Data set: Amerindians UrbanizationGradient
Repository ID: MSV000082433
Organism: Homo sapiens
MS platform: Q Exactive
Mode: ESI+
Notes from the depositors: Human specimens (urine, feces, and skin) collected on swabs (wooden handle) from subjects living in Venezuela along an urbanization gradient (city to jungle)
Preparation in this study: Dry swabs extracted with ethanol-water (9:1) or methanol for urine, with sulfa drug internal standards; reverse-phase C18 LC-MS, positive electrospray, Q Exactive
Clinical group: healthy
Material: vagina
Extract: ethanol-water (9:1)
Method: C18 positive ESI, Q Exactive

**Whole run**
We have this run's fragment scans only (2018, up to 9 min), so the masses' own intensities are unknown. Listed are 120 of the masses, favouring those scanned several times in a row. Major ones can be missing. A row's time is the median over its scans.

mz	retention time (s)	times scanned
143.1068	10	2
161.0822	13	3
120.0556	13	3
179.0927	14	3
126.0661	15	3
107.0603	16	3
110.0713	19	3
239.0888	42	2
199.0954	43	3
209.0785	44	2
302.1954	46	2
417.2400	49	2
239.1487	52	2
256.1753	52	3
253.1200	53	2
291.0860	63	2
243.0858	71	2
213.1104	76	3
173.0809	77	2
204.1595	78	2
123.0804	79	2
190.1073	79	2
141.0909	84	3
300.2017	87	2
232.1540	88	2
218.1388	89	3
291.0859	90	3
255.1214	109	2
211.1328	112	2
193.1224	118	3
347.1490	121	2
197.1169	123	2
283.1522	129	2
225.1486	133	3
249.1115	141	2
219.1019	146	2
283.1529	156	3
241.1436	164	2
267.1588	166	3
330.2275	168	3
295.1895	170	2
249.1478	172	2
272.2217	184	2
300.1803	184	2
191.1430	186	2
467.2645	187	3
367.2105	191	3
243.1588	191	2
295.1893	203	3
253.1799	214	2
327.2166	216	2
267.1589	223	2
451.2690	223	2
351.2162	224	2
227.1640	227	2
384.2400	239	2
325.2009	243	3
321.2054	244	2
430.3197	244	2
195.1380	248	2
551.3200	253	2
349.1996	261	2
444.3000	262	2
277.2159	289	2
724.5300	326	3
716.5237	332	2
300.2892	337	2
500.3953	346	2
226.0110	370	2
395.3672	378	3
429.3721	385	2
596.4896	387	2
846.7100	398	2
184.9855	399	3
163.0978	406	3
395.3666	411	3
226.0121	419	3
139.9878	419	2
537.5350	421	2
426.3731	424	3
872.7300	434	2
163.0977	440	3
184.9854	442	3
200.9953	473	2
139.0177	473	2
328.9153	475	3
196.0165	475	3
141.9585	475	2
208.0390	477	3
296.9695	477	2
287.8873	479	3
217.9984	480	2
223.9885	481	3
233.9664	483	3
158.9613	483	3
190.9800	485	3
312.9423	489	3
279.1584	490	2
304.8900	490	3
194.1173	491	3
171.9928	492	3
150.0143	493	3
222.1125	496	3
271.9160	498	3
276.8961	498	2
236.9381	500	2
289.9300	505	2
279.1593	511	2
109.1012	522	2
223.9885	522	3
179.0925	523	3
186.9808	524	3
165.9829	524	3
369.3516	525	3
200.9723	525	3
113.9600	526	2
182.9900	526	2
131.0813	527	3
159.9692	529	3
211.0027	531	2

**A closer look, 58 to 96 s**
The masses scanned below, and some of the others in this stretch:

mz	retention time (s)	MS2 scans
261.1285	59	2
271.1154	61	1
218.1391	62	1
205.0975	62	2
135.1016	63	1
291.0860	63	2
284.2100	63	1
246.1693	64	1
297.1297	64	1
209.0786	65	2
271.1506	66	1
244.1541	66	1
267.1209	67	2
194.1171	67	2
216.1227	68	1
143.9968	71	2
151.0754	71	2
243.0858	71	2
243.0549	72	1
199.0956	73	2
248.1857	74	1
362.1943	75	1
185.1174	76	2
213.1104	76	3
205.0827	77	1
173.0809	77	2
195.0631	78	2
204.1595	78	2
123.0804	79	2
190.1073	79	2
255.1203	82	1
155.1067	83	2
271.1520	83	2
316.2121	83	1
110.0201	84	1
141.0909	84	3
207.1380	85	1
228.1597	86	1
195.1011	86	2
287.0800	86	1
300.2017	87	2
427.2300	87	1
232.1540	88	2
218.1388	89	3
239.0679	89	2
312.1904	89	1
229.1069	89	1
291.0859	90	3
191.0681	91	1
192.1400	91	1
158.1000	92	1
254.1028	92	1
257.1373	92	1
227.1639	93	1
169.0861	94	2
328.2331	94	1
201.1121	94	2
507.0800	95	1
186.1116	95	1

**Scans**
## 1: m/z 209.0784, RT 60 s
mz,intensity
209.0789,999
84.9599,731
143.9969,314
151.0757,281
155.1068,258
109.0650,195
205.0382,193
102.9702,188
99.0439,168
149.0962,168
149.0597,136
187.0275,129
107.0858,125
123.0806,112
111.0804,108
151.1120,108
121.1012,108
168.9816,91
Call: Ion formula C9H14NaO4+; adduct and structure open. This ion alone may not settle the call.

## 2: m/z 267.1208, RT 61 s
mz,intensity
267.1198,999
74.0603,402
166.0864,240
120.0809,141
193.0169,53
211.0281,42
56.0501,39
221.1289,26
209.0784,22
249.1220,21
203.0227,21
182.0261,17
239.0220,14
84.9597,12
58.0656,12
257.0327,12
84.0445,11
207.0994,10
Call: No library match. Formula: undetermined. Small ions: 120.0809 C8H10N+, 74.0603 C3H8NO+, 56.0501 C3H6N+.

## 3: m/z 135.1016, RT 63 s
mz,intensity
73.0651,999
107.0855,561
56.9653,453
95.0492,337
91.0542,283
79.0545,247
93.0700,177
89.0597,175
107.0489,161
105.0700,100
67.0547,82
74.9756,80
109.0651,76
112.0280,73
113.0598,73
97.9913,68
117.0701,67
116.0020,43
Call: Tentatively 2-(2-Ethoxyethoxy)ethanol, CCOCCOCCO (C6H14O3, [M+H]+). Much of the strong signal is not assigned to this ion.

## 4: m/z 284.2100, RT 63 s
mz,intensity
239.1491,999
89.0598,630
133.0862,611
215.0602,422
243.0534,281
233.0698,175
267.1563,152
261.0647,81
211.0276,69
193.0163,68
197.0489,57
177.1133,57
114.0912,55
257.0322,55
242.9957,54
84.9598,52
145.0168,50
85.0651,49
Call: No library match. Formula: undetermined.

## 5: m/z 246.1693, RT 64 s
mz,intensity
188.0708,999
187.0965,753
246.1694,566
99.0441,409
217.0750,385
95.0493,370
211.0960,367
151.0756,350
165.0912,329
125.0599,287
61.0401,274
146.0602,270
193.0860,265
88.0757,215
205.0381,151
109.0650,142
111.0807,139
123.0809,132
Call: Tentative composition C12H24NO4+. This scan alone may not settle the call.
Peaks:
95.0493 C6H7O+
99.0441 C5H7O2+ (loss of C7H17NO2)
109.0650 C7H9O+
111.0807 C7H11O+ (loss of C5H13NO3)
125.0599 C7H9O2+
151.0756 C9H11O2+
165.0912 C10H13O2+
187.0965 C9H15O4+ (loss of C3H9N)
246.1694 C12H24NO4+ precursor

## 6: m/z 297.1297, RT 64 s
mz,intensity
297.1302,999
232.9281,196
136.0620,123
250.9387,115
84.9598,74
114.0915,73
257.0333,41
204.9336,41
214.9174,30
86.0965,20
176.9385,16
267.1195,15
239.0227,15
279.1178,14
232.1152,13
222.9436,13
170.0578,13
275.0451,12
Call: Reads as inorganic or metal-containing ion. This scan alone may not settle the call.

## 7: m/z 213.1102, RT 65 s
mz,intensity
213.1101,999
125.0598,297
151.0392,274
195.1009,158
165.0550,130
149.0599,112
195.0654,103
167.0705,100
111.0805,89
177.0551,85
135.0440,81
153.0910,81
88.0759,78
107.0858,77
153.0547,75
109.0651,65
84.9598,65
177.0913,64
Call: Tentative composition C9H18NaO4+. The call may need more than this one scan.

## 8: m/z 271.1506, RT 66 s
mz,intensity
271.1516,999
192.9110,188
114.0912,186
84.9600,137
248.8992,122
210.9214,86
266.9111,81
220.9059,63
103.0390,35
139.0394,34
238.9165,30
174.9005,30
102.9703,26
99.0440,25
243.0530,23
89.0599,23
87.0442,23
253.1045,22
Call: Tentative composition C12H24NaO5+. This scan alone may not settle the call.

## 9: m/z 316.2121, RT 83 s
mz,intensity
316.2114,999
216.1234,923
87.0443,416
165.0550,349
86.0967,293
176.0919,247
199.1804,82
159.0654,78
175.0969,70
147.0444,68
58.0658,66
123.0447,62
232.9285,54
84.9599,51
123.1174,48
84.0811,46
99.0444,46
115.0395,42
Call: Likely formula C16H29NO5 ([M+H]+, ion C16H30NO5+). This scan alone may not settle the call.
Peaks:
58.0658 C3H8N+
84.0811 C5H10N+
86.0967 C5H12N+
87.0443 C4H7O2+
99.0444 C5H7O2+
115.0395 C5H7O3+
123.0447 C7H7O2+
123.1174 C9H15+ (loss of C7H15NO5)
147.0444 C9H7O2+
159.0654 C7H11O4+ (loss of C9H19NO)
165.0550 C9H9O3+
175.0969 C8H15O4+ (loss of C8H15NO)
176.0919 C7H14NO4+ (loss of C9H16O)
216.1234 C10H18NO4+ (loss of C6H12O)
316.2114 C16H30NO5+ precursor
Candidates for C16H29NO5 [M+H]+, with the chance of each:
44% COC(=O)CCC(=O)OCCN1C(C)(C)CC(O)CC1(C)C
5% C=C(CC(=O)OC)OOCCN1C(C)(C)CC(O)CC1(C)C
3% COC(=O)CCC(=O)OCCN1C(C)(C)CCC(O)C1(C)C
48% something else

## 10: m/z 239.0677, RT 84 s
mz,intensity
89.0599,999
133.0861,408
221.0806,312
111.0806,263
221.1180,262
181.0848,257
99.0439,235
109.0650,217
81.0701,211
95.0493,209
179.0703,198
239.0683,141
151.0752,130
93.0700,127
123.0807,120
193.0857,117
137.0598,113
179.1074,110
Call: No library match. Formula: undetermined. Small ions: 93.0700 C7H9+, 89.0599 C4H9O2+, 81.0701 C6H9+.

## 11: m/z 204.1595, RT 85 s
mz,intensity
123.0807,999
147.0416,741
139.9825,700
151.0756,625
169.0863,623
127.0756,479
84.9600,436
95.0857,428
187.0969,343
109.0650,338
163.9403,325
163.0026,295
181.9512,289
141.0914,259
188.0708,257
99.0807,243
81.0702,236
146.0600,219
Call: Likely formula C10H18O3 ([M+NH4]+, ion C10H22NO3+). Much of the strong signal is not assigned to this ion.

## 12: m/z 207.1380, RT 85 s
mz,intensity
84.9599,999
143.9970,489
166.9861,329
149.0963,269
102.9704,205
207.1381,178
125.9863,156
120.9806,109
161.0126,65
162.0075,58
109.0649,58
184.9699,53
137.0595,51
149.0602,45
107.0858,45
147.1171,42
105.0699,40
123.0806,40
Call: Ion formula C13H19O2+; adduct and structure open. This scan alone may not settle the call. Much of the strong signal is not assigned to this ion.

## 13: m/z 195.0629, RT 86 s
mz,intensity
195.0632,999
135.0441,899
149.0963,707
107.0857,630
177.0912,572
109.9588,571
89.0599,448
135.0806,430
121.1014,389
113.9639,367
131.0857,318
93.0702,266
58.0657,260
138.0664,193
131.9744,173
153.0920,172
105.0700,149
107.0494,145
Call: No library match. Formula: undetermined. Small ions: 93.0702 C7H9+, 89.0599 C4H9O2+, 58.0657 C3H8N+.

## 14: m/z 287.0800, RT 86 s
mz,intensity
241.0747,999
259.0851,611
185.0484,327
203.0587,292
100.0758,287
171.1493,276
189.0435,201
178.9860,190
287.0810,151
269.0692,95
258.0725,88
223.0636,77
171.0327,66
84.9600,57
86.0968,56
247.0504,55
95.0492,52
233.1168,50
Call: Reads as metal adduct ion.

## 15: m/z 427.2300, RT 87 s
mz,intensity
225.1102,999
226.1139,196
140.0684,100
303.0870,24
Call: Tentative composition C20H36NaO8+.
Peaks:
225.1102 C10H18NaO4+

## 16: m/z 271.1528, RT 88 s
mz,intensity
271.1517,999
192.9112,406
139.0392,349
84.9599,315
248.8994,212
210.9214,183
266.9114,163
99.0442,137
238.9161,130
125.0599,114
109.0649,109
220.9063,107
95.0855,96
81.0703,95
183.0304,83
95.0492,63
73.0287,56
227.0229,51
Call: Tentative composition C12H24NaO5+. This scan alone may not settle the call.

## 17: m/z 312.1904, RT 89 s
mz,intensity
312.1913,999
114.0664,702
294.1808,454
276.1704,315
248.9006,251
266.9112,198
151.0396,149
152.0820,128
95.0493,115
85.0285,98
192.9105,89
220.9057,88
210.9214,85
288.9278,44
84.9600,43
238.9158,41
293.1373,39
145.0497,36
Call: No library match. Formula candidates: C15H26N3O4+, score 0.66. If right, neutral C15H25N3O4, [M+H]+. If C15H26N3O4+: fragment formulas: 294.1808 C15H24N3O3+, 276.1704 C15H22N3O2+, 152.0820 C7H10N3O+, 151.0396 C8H7O3+, 145.0497 C6H9O4+, 114.0664 C4H8N3O+, 95.0493 C6H7O+, 85.0285 C4H5O2+. Mass differences fit H2O to 294.1808, 2 H2O to 276.1704.

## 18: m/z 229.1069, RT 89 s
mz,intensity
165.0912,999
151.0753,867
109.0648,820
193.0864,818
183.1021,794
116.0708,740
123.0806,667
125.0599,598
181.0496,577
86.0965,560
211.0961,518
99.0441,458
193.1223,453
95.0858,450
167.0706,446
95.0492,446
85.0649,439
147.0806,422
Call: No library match. Formula: undetermined. Mass differences fit H2O to 211.0961, 2 H2O to 193.0864, CH2O2 to 183.1021, CH2O2 + H2O to 165.0912. Small ions: 95.0858 C7H11+, 86.0965 C5H12N+.

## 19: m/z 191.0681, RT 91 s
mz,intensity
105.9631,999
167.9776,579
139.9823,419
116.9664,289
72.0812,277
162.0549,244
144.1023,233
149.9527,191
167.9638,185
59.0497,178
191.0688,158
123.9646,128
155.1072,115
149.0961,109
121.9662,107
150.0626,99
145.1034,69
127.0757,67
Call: Tentative composition C9H12NaO3+. This scan alone may not settle the call. Much of the strong signal is not assigned to this ion.

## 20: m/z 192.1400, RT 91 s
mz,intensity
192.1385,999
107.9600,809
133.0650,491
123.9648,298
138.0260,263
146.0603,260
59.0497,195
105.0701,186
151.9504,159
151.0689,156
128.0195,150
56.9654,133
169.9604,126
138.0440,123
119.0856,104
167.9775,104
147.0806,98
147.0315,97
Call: Likely formula C12H17NO ([M+H]+, ion C12H18NO+). Much of the strong signal is not assigned to this ion.

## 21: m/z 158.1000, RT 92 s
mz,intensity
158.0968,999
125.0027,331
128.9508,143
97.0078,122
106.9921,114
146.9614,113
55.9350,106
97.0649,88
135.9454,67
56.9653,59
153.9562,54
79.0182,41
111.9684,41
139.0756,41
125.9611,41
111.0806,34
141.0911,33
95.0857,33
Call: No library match. Formula: undetermined. Small ions: 95.0857 C7H11+.

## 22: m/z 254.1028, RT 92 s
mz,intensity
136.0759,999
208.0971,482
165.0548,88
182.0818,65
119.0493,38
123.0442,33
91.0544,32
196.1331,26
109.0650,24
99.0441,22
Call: Likely N-Lactoyl-tyrosine (N-Lac-Tyr), CC(O)C(=O)NC(Cc1ccc(O)cc1)C(=O)O (C12H15NO5, [M+H]+). Likely class: Carboxylic acids and derivatives.
Peaks:
136.0759 C8H10NO+ tyrosine immonium
165.0548 C9H9O3+ (loss of C3H7NO2)
182.0818 C9H12NO3+ (loss of C3H4O2)
208.0971 C11H14NO3+ (loss of CH2O2)
Candidates for C12H15NO5 [M+H]+, with the chance of each:
89% N-Lactoyl-tyrosine (N-Lac-Tyr), CC(O)C(=O)NC(Cc1ccc(O)cc1)C(=O)O
11% something else

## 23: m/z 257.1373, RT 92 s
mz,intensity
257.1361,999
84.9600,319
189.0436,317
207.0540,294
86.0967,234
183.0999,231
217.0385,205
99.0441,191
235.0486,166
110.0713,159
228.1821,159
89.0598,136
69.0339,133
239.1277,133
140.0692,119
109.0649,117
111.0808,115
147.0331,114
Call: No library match. Formula: undetermined. Mass differences fit H2O to 239.1277. Small ions: 111.0808 C7H11O+, 89.0598 C4H9O2+, 86.0967 C5H12N+, 69.0339 C4H5O+.

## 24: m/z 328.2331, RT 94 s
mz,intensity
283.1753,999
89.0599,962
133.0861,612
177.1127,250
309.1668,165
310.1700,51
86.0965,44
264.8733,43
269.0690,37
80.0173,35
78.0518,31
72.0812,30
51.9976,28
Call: Tentatively CCOCCOCCOCCOCCOCCOCCO (C14H30O7, [M+NH4]+). Likely class: Organooxygen compounds.
Peaks:
89.0599 C4H9O2+
177.1127 C8H17O4+
283.1753 C12H27O7+ (loss of C2H7N)
Candidates for C14H30O7 [M+NH4]+, with the chance of each:
62% CCOCCOCCOCCOCCOCCOCCO
38% something else

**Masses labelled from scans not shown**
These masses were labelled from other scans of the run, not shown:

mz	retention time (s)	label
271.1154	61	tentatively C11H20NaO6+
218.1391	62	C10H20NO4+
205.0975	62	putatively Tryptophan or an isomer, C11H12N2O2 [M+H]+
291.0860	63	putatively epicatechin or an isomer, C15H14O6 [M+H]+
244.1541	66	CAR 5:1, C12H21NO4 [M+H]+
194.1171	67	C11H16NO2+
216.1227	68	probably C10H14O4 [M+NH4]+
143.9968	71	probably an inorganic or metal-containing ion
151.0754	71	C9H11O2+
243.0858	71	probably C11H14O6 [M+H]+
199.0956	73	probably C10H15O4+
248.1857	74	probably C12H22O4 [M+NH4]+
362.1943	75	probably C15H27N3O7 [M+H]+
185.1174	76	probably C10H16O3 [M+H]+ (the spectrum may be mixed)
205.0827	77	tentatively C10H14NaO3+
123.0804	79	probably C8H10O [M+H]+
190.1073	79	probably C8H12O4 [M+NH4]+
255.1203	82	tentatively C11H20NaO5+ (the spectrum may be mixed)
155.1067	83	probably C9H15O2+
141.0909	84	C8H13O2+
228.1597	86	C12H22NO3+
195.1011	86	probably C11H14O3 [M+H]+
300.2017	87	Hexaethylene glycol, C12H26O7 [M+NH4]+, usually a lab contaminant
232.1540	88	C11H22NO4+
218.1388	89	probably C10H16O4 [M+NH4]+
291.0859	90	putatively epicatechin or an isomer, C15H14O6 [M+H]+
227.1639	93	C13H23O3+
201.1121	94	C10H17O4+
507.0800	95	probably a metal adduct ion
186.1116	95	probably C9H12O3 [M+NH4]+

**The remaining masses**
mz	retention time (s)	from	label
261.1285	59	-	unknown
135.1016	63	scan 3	tentatively 2-(2-Ethoxyethoxy)ethanol, C6H14O3 [M+H]+ (the spectrum may be mixed), usually a lab contaminant
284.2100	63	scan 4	unknown
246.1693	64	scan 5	tentatively C12H24NO4+
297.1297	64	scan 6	probably an inorganic or metal-containing ion
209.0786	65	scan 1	probably C9H14NaO4+
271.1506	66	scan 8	tentatively C12H24NaO5+
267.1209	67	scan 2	unknown
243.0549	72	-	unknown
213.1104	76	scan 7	tentatively C9H18NaO4+
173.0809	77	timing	probably [M+H]+ of the molecule that gives 190.1073 (C8H12O4)
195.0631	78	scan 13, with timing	probably [M+Na]+ of the molecule that gives 190.1073 (C8H12O4)
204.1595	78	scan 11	probably C10H18O3 [M+NH4]+ (the spectrum may be mixed)
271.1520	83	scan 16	tentatively C12H24NaO5+
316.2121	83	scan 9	probably C16H29NO5 [M+H]+
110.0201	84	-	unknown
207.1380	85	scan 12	probably C13H19O2+ (the spectrum may be mixed)
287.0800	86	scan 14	probably a metal adduct ion
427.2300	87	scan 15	tentatively C20H36NaO8+
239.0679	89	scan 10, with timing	probably [M+K]+ of the molecule that gives 218.1388 (C10H16O4)
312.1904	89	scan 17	unknown
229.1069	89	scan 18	unknown
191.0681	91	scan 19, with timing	probably [M+Na]+ of the molecule that gives 186.1116 (C9H12O3)
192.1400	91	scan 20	probably C12H17NO [M+H]+ (the spectrum may be mixed)
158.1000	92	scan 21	unknown
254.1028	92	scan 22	likely N-Lactoyl-tyrosine (N-Lac-Tyr), C12H15NO5 [M+H]+
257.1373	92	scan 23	unknown
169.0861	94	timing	probably [M+H]+ of the molecule that gives 186.1116 (C9H12O3)
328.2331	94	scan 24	tentatively CCOCCOCCOCCOCCOCCOCCO, C14H30O7 [M+NH4]+, usually a lab contaminant

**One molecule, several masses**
- At 79 s, 3 masses probably come from one molecule, C8H12O4: 190.1073 [M+NH4]+, 173.0809 [M+H]+ and 195.0631 [M+Na]+.
- At 89 s, 2 masses probably come from one molecule, C10H16O4: 218.1388 [M+NH4]+ and 239.0679 [M+K]+.
- At 95 s, 3 masses probably come from one molecule, C9H12O3: 186.1116 [M+NH4]+, 169.0861 [M+H]+ and 191.0681 [M+Na]+.